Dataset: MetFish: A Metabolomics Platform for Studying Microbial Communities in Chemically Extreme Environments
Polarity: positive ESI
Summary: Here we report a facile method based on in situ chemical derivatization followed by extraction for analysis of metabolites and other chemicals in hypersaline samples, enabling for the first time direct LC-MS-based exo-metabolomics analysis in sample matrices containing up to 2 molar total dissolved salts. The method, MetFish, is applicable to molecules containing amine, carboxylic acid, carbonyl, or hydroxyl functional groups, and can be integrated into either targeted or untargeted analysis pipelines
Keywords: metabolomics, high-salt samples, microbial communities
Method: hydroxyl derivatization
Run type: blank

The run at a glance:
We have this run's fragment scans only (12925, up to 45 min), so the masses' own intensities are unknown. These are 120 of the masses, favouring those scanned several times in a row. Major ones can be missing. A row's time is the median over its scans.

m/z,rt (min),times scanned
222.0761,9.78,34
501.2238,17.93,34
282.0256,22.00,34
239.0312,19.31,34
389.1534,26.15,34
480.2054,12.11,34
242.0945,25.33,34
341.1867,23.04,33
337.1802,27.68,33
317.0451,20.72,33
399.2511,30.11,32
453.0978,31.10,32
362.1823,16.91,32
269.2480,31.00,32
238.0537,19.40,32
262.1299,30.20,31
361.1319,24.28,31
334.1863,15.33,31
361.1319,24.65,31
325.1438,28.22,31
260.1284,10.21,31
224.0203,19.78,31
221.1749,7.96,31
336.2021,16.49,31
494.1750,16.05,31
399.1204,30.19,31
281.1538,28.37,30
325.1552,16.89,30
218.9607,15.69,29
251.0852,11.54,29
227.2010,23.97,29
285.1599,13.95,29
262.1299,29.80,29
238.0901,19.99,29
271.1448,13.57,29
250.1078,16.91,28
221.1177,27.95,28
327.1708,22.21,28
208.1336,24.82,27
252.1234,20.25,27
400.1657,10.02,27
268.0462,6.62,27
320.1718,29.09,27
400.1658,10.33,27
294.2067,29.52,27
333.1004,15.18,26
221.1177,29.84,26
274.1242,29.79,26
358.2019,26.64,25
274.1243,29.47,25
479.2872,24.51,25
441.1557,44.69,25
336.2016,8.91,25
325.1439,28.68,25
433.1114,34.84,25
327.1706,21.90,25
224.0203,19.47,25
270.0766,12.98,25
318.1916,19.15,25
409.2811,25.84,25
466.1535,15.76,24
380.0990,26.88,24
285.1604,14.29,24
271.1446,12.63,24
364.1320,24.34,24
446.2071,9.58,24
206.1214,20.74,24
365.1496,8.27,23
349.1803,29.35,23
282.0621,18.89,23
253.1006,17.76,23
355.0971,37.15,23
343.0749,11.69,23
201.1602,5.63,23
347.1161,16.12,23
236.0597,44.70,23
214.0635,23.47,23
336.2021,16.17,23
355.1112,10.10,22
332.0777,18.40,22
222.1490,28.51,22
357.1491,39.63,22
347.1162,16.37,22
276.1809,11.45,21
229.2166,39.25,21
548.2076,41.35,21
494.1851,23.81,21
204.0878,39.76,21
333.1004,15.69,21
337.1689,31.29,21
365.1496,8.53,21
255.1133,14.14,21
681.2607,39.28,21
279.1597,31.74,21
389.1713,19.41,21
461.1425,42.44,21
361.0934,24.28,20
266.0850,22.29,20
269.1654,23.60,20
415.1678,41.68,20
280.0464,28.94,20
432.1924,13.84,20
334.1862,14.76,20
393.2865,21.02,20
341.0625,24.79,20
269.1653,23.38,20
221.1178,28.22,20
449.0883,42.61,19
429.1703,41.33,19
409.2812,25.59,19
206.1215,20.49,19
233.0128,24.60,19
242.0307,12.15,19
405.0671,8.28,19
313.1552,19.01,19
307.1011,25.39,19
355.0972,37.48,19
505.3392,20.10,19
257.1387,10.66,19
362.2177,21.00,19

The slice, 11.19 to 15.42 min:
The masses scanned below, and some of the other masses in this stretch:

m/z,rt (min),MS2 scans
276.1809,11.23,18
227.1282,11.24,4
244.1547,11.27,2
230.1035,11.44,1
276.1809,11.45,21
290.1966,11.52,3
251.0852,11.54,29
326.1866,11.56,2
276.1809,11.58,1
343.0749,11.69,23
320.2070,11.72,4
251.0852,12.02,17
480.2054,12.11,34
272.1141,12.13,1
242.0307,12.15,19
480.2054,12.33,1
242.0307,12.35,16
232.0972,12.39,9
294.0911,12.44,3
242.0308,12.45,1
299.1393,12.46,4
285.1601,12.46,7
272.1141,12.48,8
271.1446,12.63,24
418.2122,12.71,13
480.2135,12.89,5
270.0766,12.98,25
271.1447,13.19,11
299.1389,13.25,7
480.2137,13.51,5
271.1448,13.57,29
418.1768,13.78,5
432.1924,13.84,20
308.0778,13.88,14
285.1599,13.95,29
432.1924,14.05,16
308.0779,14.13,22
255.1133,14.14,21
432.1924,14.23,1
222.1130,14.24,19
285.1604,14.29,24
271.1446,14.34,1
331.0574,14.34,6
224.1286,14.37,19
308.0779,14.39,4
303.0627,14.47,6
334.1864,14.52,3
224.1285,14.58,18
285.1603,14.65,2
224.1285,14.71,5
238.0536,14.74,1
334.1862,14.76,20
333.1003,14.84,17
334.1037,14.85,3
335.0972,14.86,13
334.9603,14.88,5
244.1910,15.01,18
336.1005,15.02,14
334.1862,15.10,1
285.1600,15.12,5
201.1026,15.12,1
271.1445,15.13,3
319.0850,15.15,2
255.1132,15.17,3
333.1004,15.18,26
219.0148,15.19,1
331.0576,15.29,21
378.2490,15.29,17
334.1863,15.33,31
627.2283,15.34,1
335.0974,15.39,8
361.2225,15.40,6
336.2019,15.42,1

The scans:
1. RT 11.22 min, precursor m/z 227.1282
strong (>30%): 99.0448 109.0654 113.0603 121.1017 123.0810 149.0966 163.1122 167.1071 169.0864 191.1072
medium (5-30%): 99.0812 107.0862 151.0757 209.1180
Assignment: The ion is C12H19O4+. Confidence 1.00.
Peaks:
- 209.1180 C12H17O3+ loss of H2O
- 191.1072 C12H15O2+ loss of 2 H2O
- 169.0864 C9H13O3+ loss of C3H6O
- 167.1071 C10H15O2+ loss of C2H4O2
- 163.1122 C11H15O+ loss of CH2O2 + H2O
- 151.0757 C9H11O2+ loss of C3H8O2
- 149.0966 C10H13O+ loss of C2H6O3
- 123.0810 C8H11O+
- 121.1017 C9H13+
- 113.0603 C6H9O2+
- 109.0654 C7H9O+
- 107.0862 C8H11+
- 99.0812 C6H11O+
- 99.0448 C5H7O2+

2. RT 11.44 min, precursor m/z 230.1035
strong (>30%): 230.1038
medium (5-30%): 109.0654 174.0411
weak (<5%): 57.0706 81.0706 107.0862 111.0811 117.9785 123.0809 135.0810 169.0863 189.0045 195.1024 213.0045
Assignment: Tentative composition C10H16NO5+. Confidence 0.74.
Peaks:
- 230.1038 C10H16NO5+ precursor
- 174.0411 C6H8NO5+ loss of C4H8
- 169.0863 C9H13O3+ loss of CH3NO2
- 135.0810 C9H11O+ loss of CH5NO4
- 123.0809 C8H11O+
- 117.9785 C2NO5+
- 111.0811 C7H11O+
- 109.0654 C7H9O+
- 107.0862 C8H11+
- 81.0706 C6H9+
- 57.0706 C4H9+

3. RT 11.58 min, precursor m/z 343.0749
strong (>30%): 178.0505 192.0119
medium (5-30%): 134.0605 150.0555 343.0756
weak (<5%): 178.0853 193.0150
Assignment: C17H15N2O4S+; most likely C17H14N2O4S as [M+H]+. No structure assigned. Confidence 0.76.
Peaks:
- 343.0756 C17H15N2O4S+ precursor
- 192.0119 C9H6NO2S+
- 178.0505 C9H8NO3+
- 150.0555 C8H8NO2+
- 134.0605 C8H8NO+

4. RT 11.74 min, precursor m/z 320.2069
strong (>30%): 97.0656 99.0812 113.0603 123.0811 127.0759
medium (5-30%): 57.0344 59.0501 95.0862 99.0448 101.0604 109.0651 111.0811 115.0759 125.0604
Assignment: C15H30NO6+; most likely C15H26O6 as [M+NH4]+. No structure assigned. Confidence 0.98.
Candidates for C15H26O6 [M+NH4]+, with the chance of each:
- CC1(C)OCC(C2OC(C)(C)OC2C2COC(C)(C)O2)O1: 0.21
- something else: 0.79
Peaks:
- 127.0759 C7H11O2+
- 125.0604 C7H9O2+
- 123.0811 C8H11O+
- 115.0759 C6H11O2+
- 113.0603 C6H9O2+
- 111.0811 C7H11O+
- 109.0651 C7H9O+
- 101.0604 C5H9O2+
- 99.0812 C6H11O+
- 99.0448 C5H7O2+
- 97.0656 C6H9O+
- 95.0862 C7H11+
- 59.0501 C3H7O+
- 57.0344 C3H5O+

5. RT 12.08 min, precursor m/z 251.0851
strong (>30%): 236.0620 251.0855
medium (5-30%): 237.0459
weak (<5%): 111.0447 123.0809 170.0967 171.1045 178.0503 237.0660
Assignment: [M+H]+ of C12H14N2O2S: Dansylamide, CN(C)c1cccc2c(S(N)(=O)=O)cccc12. Confidence 0.95.
Candidates for C12H14N2O2S [M+H]+, with the chance of each:
- Dansylamide, CN(C)c1cccc2c(S(N)(=O)=O)cccc12: 0.95
- something else: 0.05
Peaks:
- 251.0855 C12H15N2O2S+ precursor
- 236.0620 C11H12N2O2S+•
- 170.0967 C12H12N+ loss of H3NO2S

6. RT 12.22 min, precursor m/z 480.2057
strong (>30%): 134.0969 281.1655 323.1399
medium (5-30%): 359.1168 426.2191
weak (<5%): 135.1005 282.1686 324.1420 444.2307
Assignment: Small ions: 134.0969 C9H12N+. Candidate ion formulas, none certain: C27H31ClN3O3+, score 0.18.

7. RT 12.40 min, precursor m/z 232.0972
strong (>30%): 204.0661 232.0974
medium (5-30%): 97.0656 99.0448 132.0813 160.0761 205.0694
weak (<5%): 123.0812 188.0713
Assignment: C13H14NO3+; most likely C13H13NO3 as [M+H]+. No structure assigned. Confidence 0.85.
Peaks:
- 232.0974 C13H14NO3+ precursor
- 204.0661 C11H10NO3+ loss of C2H4
- 160.0761 C10H10NO+ loss of C3H4O2
- 132.0813 C9H10N+
- 123.0812 C8H11O+
- 99.0448 C5H7O2+
- 97.0656 C6H9O+

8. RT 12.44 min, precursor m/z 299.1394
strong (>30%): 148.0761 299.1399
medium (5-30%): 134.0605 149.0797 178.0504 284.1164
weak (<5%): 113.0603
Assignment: C17H19N2O3+; most likely C17H18N2O3 as [M+H]+. No structure assigned. A better scan would help confirm this. Confidence 0.72.
Peaks:
- 299.1399 C17H19N2O3+ precursor
- 178.0504 C9H8NO3+
- 148.0761 C9H10NO+
- 134.0605 C8H8NO+
- 113.0603 C6H9O2+

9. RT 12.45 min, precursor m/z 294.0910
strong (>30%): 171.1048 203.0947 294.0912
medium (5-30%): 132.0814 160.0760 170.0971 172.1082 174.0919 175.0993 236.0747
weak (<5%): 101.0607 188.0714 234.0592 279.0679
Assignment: C13H16N3O3S+; most likely C13H15N3O3S as [M+H]+. No structure assigned. Confidence 0.98.
Candidates for C13H15N3O3S [M+H]+, with the chance of each:
- CN(C)c1cccc2c(S(=O)(=O)NNC=O)cccc12 (in silico): 0.13
- something else: 0.87
Peaks:
- 294.0912 C13H16N3O3S+ precursor
- 236.0747 C12H14NO2S+ loss of CH2N2O
- 234.0592 C12H12NO2S+ loss of CH4N2O
- 203.0947 C12H13NO2+•
- 174.0919 C11H12NO+
- 171.1048 C12H13N+•
- 170.0971 C12H12N+
- 160.0760 C10H10NO+
- 132.0814 C9H10N+

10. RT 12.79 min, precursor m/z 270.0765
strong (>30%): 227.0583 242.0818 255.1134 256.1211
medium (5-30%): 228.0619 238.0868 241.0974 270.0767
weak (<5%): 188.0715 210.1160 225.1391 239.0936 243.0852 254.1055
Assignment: C15H12NO4+; most likely C15H11NO4 as [M+H]+. No structure assigned. Confidence 0.95.
Candidates for C15H11NO4 [M+H]+, with the chance of each:
- 2-methoxy-5-methyl-10H-acridine-1,4,9-trione, COC1=CC(=O)c2[nH]c3c(C)cccc3c(=O)c2C1=O: 0.15
- something else: 0.85
Peaks:
- 270.0767 C15H12NO4+ precursor
- 242.0818 C14H12NO3+ loss of CO
- 227.0583 C13H9NO3+•

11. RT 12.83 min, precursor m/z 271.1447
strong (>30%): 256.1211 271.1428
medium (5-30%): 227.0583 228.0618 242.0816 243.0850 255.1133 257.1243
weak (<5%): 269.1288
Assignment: C16H19N2O2+; most likely C16H18N2O2 as [M+H]+. No structure assigned.

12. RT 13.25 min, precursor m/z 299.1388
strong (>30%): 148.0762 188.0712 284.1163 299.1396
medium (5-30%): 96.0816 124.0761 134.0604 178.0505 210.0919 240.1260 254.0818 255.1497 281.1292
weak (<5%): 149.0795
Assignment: The ion is C17H19N2O3+. A better scan would help confirm this. Confidence 0.92.
Peaks:
- 299.1396 C17H19N2O3+ precursor
- 284.1163 C16H16N2O3+•
- 281.1292 C17H17N2O2+ loss of H2O
- 255.1497 C16H19N2O+ loss of CO2
- 254.0818 C15H12NO3+ loss of C2H7N
- 210.0919 C14H12NO+ loss of C3H7NO2
- 188.0712 C11H10NO2+
- 178.0505 C9H8NO3+
- 148.0762 C9H10NO+
- 134.0604 C8H8NO+
- 124.0761 C7H10NO+
- 96.0816 C6H10N+

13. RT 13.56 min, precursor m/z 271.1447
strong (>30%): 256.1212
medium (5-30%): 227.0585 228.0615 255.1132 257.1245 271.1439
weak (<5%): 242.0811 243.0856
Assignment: C16H19N2O2+; most likely C16H18N2O2 as [M+H]+. No structure assigned. Confidence 0.81.
Candidates for C16H18N2O2 [M+H]+, with the chance of each:
- CN(C)c1ccc(N(C)c2ccc(C(=O)O)cc2)cc1 (in silico): 0.12
- something else: 0.88
Peaks:
- 271.1439 C16H19N2O2+ precursor
- 256.1212 C15H16N2O2+•

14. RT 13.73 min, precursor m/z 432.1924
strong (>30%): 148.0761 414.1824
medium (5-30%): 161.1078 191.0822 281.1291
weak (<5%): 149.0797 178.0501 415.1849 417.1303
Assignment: C25H26N3O4+; most likely C25H25N3O4 as [M+H]+. No structure assigned. Confidence 0.98. Class: Benzene and substituted derivatives.
Peaks:
- 414.1824 C25H24N3O3+ loss of H2O
- 281.1291 C17H17N2O2+
- 191.0822 C10H11N2O2+
- 161.1078 C10H13N2+
- 148.0761 C9H10NO+

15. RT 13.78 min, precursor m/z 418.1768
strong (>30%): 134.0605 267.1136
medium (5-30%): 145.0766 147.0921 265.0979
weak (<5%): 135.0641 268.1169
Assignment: C24H24N3O4+; most likely C24H23N3O4 as [M+H]+. No structure assigned. Confidence 0.84.
Peaks:
- 267.1136 C16H15N2O2+
- 265.0979 C16H13N2O2+
- 147.0921 C9H11N2+
- 145.0766 C9H9N2+
- 134.0605 C8H8NO+

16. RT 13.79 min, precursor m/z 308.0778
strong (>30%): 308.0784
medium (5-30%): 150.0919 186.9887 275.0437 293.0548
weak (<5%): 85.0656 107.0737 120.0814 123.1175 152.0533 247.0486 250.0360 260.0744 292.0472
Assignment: Tentative composition C15H18NO2S2+. Confidence 0.69.
Peaks:
- 308.0784 C15H18NO2S2+ precursor
- 293.0548 C14H15NO2S2+•
- 292.0472 C14H14NO2S2+ loss of CH4
- 250.0360 C12H12NOS2+ loss of C3H6O
- 186.9887 C7H7O2S2+
- 152.0533 C8H10NS+
- 150.0919 C9H12NO+
- 123.1175 C9H15+
- 120.0814 C8H10N+
- 107.0737 C7H9N+•
- 85.0656 C5H9O+

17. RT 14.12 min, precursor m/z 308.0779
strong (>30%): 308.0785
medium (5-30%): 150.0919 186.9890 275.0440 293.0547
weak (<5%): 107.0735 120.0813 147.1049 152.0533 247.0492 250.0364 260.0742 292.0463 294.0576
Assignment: Tentative composition C15H18NO2S2+. Confidence 0.69.
Peaks:
- 308.0785 C15H18NO2S2+ precursor
- 293.0547 C14H15NO2S2+•
- 275.0440 C14H13NOS2+•
- 250.0364 C12H12NOS2+ loss of C3H6O
- 247.0492 C13H13NS2+•
- 186.9890 C7H7O2S2+
- 152.0533 C8H10NS+
- 150.0919 C9H12NO+
- 147.1049 C10H13N+•
- 120.0813 C8H10N+
- 107.0735 C7H9N+•

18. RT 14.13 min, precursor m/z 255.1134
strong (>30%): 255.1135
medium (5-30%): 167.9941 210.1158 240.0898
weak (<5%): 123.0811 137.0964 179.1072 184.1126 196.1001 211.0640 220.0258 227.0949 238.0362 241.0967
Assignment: The ion is C15H15N2O2+. A better scan would help confirm this.

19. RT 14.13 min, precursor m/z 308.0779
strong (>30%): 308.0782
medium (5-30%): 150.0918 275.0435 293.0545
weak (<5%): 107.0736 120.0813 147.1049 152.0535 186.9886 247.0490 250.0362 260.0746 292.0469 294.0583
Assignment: Tentative composition C15H18NO2S2+. Confidence 0.69.
Peaks:
- 308.0782 C15H18NO2S2+ precursor
- 293.0545 C14H15NO2S2+•
- 292.0469 C14H14NO2S2+ loss of CH4
- 260.0746 C14H14NO2S+ loss of CH4S
- 250.0362 C12H12NOS2+ loss of C3H6O
- 247.0490 C13H13NS2+•
- 186.9886 C7H7O2S2+
- 152.0535 C8H10NS+
- 150.0918 C9H12NO+
- 147.1049 C10H13N+•
- 120.0813 C8H10N+
- 107.0736 C7H9N+•

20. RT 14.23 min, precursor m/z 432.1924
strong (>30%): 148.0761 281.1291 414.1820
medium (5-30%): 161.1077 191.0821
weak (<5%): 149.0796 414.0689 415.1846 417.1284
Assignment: C25H26N3O4+; most likely C25H25N3O4 as [M+H]+. No structure assigned. Confidence 0.98.
Peaks:
- 281.1291 C17H17N2O2+
- 191.0821 C10H11N2O2+
- 161.1077 C10H13N2+
- 148.0761 C9H10NO+

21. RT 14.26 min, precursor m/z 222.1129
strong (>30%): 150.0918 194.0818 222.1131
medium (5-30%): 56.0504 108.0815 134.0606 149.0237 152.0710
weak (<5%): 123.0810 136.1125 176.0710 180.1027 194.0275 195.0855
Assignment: Tentatively ethyl 4-[acetyl(methyl)amino]benzoate, CCOC(=O)c1ccc(N(C)C(C)=O)cc1 or a related isomer (C12H15NO3, [M+H]+). Confidence 0.51.
Candidates for C12H15NO3 [M+H]+, with the chance of each:
- ethyl 4-[acetyl(methyl)amino]benzoate, CCOC(=O)c1ccc(N(C)C(C)=O)cc1: 0.36
- something else: 0.64
Peaks:
- 222.1131 C12H16NO3+ precursor
- 194.0818 C10H12NO3+ loss of C2H4
- 180.1027 C10H14NO2+ loss of C2H2O
- 176.0710 C10H10NO2+ loss of C2H6O
- 152.0710 C8H10NO2+ loss of C4H6O
- 150.0918 C9H12NO+ loss of C3H4O2
- 149.0237 C8H5O3+ loss of C4H11N
- 136.1125 C9H14N+ loss of C3H2O3
- 134.0606 C8H8NO+ loss of C4H8O2
- 123.0810 C8H11O+ loss of C4H5NO2
- 108.0815 C7H10N+
- 56.0504 C3H6N+

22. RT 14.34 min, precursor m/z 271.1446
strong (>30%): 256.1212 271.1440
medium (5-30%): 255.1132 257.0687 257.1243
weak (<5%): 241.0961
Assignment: C16H19N2O2+; most likely C16H18N2O2 as [M+H]+. No structure assigned. Confidence 0.78.
Candidates for C16H18N2O2 [M+H]+, with the chance of each:
- CN(C)c1ccc(N(C)c2ccc(C(=O)O)cc2)cc1 (in silico): 0.12
- something else: 0.88
Peaks:
- 271.1440 C16H19N2O2+ precursor
- 256.1212 C15H16N2O2+•

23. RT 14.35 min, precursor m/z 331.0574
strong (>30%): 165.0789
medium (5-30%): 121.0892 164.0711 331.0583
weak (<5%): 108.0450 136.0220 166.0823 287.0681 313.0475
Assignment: Tentative composition C16H15N2O2S2+. Confidence 0.51.
Peaks:
- 331.0583 C16H15N2O2S2+ precursor
- 313.0475 C16H13N2OS2+ loss of H2O
- 165.0789 C9H11NO2+•
- 164.0711 C9H10NO2+
- 136.0220 C7H6NS+
- 121.0892 C8H11N+•
- 108.0450 C6H6NO+

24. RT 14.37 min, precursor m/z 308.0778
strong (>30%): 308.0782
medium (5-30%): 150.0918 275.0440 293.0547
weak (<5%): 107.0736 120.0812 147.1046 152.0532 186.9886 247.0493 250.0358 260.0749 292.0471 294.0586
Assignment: Tentative composition C15H18NO2S2+. Confidence 0.69.
Peaks:
- 308.0782 C15H18NO2S2+ precursor
- 293.0547 C14H15NO2S2+•
- 292.0471 C14H14NO2S2+ loss of CH4
- 275.0440 C14H13NOS2+•
- 260.0749 C14H14NO2S+ loss of CH4S
- 247.0493 C13H13NS2+•
- 186.9886 C7H7O2S2+
- 152.0532 C8H10NS+
- 150.0918 C9H12NO+
- 147.1046 C10H13N+•
- 120.0812 C8H10N+
- 107.0736 C7H9N+•

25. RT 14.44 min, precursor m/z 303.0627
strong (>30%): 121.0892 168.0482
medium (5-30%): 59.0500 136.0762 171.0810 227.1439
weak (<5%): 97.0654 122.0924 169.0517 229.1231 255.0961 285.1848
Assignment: C15H15N2OS2+; most likely C15H14N2OS2 as [M+H]+. No structure assigned. Confidence 0.93.
Candidates for C15H14N2OS2 [M+H]+, with the chance of each:
- CN(C)c1ccc(S(=O)c2nc3ccccc3s2)cc1 (in silico): 0.14
- something else: 0.86
Peaks:
- 255.0961 C15H15N2S+ loss of OS
- 171.0810 C12H11O+
- 168.0482 C8H10NOS+
- 136.0762 C8H10NO+
- 121.0892 C8H11N+•
- 59.0500 C3H7O+

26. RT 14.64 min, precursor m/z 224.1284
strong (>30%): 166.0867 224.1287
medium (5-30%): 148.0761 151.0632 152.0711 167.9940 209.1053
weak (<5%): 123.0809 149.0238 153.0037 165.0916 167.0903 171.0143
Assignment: The ion is C12H18NO3+. Confidence 1.00. Class: Benzene and substituted derivatives.
Peaks:
- 224.1287 C12H18NO3+ precursor
- 209.1053 C11H15NO3+•
- 166.0867 C9H12NO2+ loss of C3H6O
- 152.0711 C8H10NO2+ loss of C4H8O
- 151.0632 C8H9NO2+•
- 148.0761 C9H10NO+ loss of C3H8O2
- 123.0809 C8H11O+

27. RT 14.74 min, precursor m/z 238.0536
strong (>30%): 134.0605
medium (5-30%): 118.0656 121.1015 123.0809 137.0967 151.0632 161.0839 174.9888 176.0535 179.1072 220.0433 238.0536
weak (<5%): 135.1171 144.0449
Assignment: Tentative composition C11H12NO3S+. Confidence 0.58.
Candidates for C11H11NO3S [M+H]+, with the chance of each:
- 8,8-dimethyl-3,5-dioxo-4H-1,4-benzothiazine-7-carbaldehyde, CC1(C)C(C=O)=CC(=O)C2=C1SCC(O)=N2: 0.10
- something else: 0.90
Peaks:
- 238.0536 C11H12NO3S+ precursor
- 220.0433 C11H10NO2S+ loss of H2O
- 176.0535 C10H10NS+ loss of CH2O3
- 151.0632 C8H9NO2+•
- 144.0449 C9H6NO+ loss of C2H6O2S
- 134.0605 C8H8NO+
- 123.0809 C8H11O+
- 118.0656 C8H8N+

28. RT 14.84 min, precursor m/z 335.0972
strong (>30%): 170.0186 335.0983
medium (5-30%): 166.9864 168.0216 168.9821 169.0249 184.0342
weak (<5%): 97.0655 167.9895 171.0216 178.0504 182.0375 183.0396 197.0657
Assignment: Small ions: 169.0249 C6H5N2O4+, 97.0655 C6H9O+.

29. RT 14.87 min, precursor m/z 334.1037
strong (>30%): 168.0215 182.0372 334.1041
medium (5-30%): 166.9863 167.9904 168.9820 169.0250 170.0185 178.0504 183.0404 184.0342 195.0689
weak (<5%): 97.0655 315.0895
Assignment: Candidate ion formulas, none certain: C15H16N3O6+, score 0.87. Top candidate: [M+H]+ of C15H15N3O6.

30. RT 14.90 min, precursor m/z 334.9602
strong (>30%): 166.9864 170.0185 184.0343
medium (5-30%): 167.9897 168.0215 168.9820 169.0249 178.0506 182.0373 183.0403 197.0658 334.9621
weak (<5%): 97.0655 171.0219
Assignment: Reads as inorganic or metal-containing ion. A better scan would help confirm this. Confidence 0.78.

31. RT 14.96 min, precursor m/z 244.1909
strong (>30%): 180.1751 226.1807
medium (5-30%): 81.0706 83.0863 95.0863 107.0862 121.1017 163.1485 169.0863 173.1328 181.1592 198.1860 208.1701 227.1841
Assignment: C13H26NO3+; most likely C13H25NO3 as [M+H]+. No structure assigned. Confidence 0.96.
Candidates for C13H25NO3 [M+H]+, with the chance of each:
- 13-amino-13-oxotridecanoic acid, NC(=O)CCCCCCCCCCCC(=O)O (in silico): 0.21
- something else: 0.79
Peaks:
- 226.1807 C13H24NO2+ loss of H2O
- 208.1701 C13H22NO+ loss of 2 H2O
- 198.1860 C12H24NO+ loss of CH2O2
- 181.1592 C12H21O+ loss of CH5NO2
- 180.1751 C12H22N+ loss of CH2O2 + H2O
- 173.1328 C13H17+
- 163.1485 C12H19+
- 121.1017 C9H13+
- 107.0862 C8H11+
- 95.0863 C7H11+
- 83.0863 C6H11+
- 81.0706 C6H9+

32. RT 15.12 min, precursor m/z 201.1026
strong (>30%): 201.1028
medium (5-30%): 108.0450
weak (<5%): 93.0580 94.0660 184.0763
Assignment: Tentatively 4,4`-Oxydianiline, Nc1ccc(Oc2ccc(N)cc2)cc1 or a related isomer (C12H12N2O, [M+H]+). Confidence 0.63.
Candidates for C12H12N2O [M+H]+, with the chance of each:
- 4,4`-Oxydianiline, Nc1ccc(Oc2ccc(N)cc2)cc1: 0.40
- something else: 0.60
Peaks:
- 201.1028 C12H13N2O+ precursor
- 184.0763 C12H10NO+ loss of NH3
- 108.0450 C6H6NO+ loss of C6H7N
- 94.0660 C6H8N+

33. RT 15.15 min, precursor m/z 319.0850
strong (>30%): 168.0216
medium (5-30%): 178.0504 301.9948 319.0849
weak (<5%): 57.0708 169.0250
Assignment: Tentative composition C16H16ClN2O3+. Confidence 0.51.
Peaks:
- 319.0849 C16H16ClN2O3+ precursor
- 178.0504 C9H8NO3+
- 168.0216 C8H7ClNO+
- 57.0708 C4H9+

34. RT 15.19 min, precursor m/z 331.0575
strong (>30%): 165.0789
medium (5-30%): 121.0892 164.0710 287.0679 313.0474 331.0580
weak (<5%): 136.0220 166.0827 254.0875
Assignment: Tentative composition C16H15N2O2S2+. Confidence 0.51.
Peaks:
- 331.0580 C16H15N2O2S2+ precursor
- 313.0474 C16H13N2OS2+ loss of H2O
- 287.0679 C15H15N2S2+ loss of CO2
- 165.0789 C9H11NO2+•
- 164.0710 C9H10NO2+
- 136.0220 C7H6NS+
- 121.0892 C8H11N+•

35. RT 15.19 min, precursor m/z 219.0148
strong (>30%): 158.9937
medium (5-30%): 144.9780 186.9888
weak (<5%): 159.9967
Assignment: Neutral losses: CH4O to 186.9888, C2H4O2 to 158.9937. Candidate ion formulas, none certain: C8H11O3S2+, score 0.85; C7H7O8+, score 0.15. Top candidate: [M+H]+ of C8H10O3S2. If C8H11O3S2+: assigned ions: 186.9888 C7H7O2S2+, 158.9937 C6H7OS2+, 144.9780 C5H5OS2+.

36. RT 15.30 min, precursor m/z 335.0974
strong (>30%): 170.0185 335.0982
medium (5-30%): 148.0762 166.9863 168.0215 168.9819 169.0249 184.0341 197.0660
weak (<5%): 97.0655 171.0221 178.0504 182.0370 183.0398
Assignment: Small ions: 169.0249 C6H5N2O4+. Candidate ion formulas, none certain: C10H21N2NaO7P+, score 0.22.

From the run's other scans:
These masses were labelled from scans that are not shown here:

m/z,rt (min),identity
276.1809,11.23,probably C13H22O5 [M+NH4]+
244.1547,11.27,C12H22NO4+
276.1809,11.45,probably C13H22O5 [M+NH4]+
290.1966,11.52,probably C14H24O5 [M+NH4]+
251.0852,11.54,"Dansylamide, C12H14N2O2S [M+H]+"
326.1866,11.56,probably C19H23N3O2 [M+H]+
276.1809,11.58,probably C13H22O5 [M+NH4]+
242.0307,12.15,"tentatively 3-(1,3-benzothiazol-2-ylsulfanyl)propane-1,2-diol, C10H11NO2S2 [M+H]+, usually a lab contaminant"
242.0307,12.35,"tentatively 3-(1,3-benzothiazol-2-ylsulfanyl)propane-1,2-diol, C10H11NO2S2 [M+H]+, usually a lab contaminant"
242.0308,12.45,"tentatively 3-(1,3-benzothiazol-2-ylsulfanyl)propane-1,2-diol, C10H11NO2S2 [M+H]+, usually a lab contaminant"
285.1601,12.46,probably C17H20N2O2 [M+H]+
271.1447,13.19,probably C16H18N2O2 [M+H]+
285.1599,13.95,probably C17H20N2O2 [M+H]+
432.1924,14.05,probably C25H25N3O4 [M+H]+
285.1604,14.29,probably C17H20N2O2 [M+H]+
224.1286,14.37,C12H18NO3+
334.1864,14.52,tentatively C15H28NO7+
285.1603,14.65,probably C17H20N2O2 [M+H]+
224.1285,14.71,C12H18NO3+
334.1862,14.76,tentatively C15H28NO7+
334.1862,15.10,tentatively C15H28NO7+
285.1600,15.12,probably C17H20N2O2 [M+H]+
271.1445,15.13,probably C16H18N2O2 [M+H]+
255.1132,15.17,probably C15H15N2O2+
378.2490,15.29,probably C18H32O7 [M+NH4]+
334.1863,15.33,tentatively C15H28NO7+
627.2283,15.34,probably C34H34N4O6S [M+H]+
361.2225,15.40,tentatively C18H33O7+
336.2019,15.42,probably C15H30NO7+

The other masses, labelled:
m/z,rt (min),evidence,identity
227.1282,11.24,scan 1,C12H19O4+
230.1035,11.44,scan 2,tentatively C10H16NO5+
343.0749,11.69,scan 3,probably C17H14N2O4S [M+H]+
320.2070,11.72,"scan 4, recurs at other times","probably C15H26O6 [M+NH4]+ (perhaps background, or a peak's tail)"
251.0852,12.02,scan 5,"Dansylamide, C12H14N2O2S [M+H]+"
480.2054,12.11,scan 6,unassigned
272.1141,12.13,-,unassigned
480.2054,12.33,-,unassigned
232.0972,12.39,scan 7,probably C13H13NO3 [M+H]+
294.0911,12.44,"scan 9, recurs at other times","probably C13H15N3O3S [M+H]+ (perhaps background, or a peak's tail)"
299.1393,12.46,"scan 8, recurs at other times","probably C17H18N2O3 [M+H]+ (perhaps background, or a peak's tail)"
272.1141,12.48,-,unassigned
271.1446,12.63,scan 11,probably C16H18N2O2 [M+H]+
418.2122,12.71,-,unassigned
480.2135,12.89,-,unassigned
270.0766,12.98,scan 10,probably C15H11NO4 [M+H]+
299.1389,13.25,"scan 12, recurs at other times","probably C17H19N2O3+ (perhaps background, or a peak's tail)"
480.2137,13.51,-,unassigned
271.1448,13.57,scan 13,probably C16H18N2O2 [M+H]+
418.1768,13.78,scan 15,probably C24H23N3O4 [M+H]+
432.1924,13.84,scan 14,probably C25H25N3O4 [M+H]+
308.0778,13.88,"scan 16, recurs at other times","tentatively C15H18NO2S2+ (perhaps background, or a peak's tail)"
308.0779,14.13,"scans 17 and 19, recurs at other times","tentatively C15H18NO2S2+ (perhaps background, or a peak's tail)"
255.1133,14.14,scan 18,probably C15H15N2O2+
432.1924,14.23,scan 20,probably C25H25N3O4 [M+H]+
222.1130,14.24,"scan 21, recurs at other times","tentatively ethyl 4-[acetyl(methyl)amino]benzoate or an isomer, C12H15NO3 [M+H]+ (perhaps background, or a peak's tail)"
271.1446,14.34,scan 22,probably C16H18N2O2 [M+H]+
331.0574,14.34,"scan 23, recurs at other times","tentatively C16H15N2O2S2+ (perhaps background, or a peak's tail)"
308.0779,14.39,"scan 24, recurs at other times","tentatively C15H18NO2S2+ (perhaps background, or a peak's tail)"
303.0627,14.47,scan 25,probably C15H14N2OS2 [M+H]+
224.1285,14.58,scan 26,C12H18NO3+
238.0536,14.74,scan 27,tentatively C11H12NO3S+
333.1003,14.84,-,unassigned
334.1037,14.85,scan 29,unassigned
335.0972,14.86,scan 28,unassigned
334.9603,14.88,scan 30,probably an inorganic or metal-containing ion
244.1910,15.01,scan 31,probably C13H25NO3 [M+H]+
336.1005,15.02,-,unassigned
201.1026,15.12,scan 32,"tentatively 4,4`-Oxydianiline or an isomer, C12H12N2O [M+H]+, usually a lab contaminant"
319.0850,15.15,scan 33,tentatively C16H16ClN2O3+
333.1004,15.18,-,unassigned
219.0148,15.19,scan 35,unassigned
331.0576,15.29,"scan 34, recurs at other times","tentatively C16H15N2O2S2+ (perhaps background, or a peak's tail)"
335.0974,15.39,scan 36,unassigned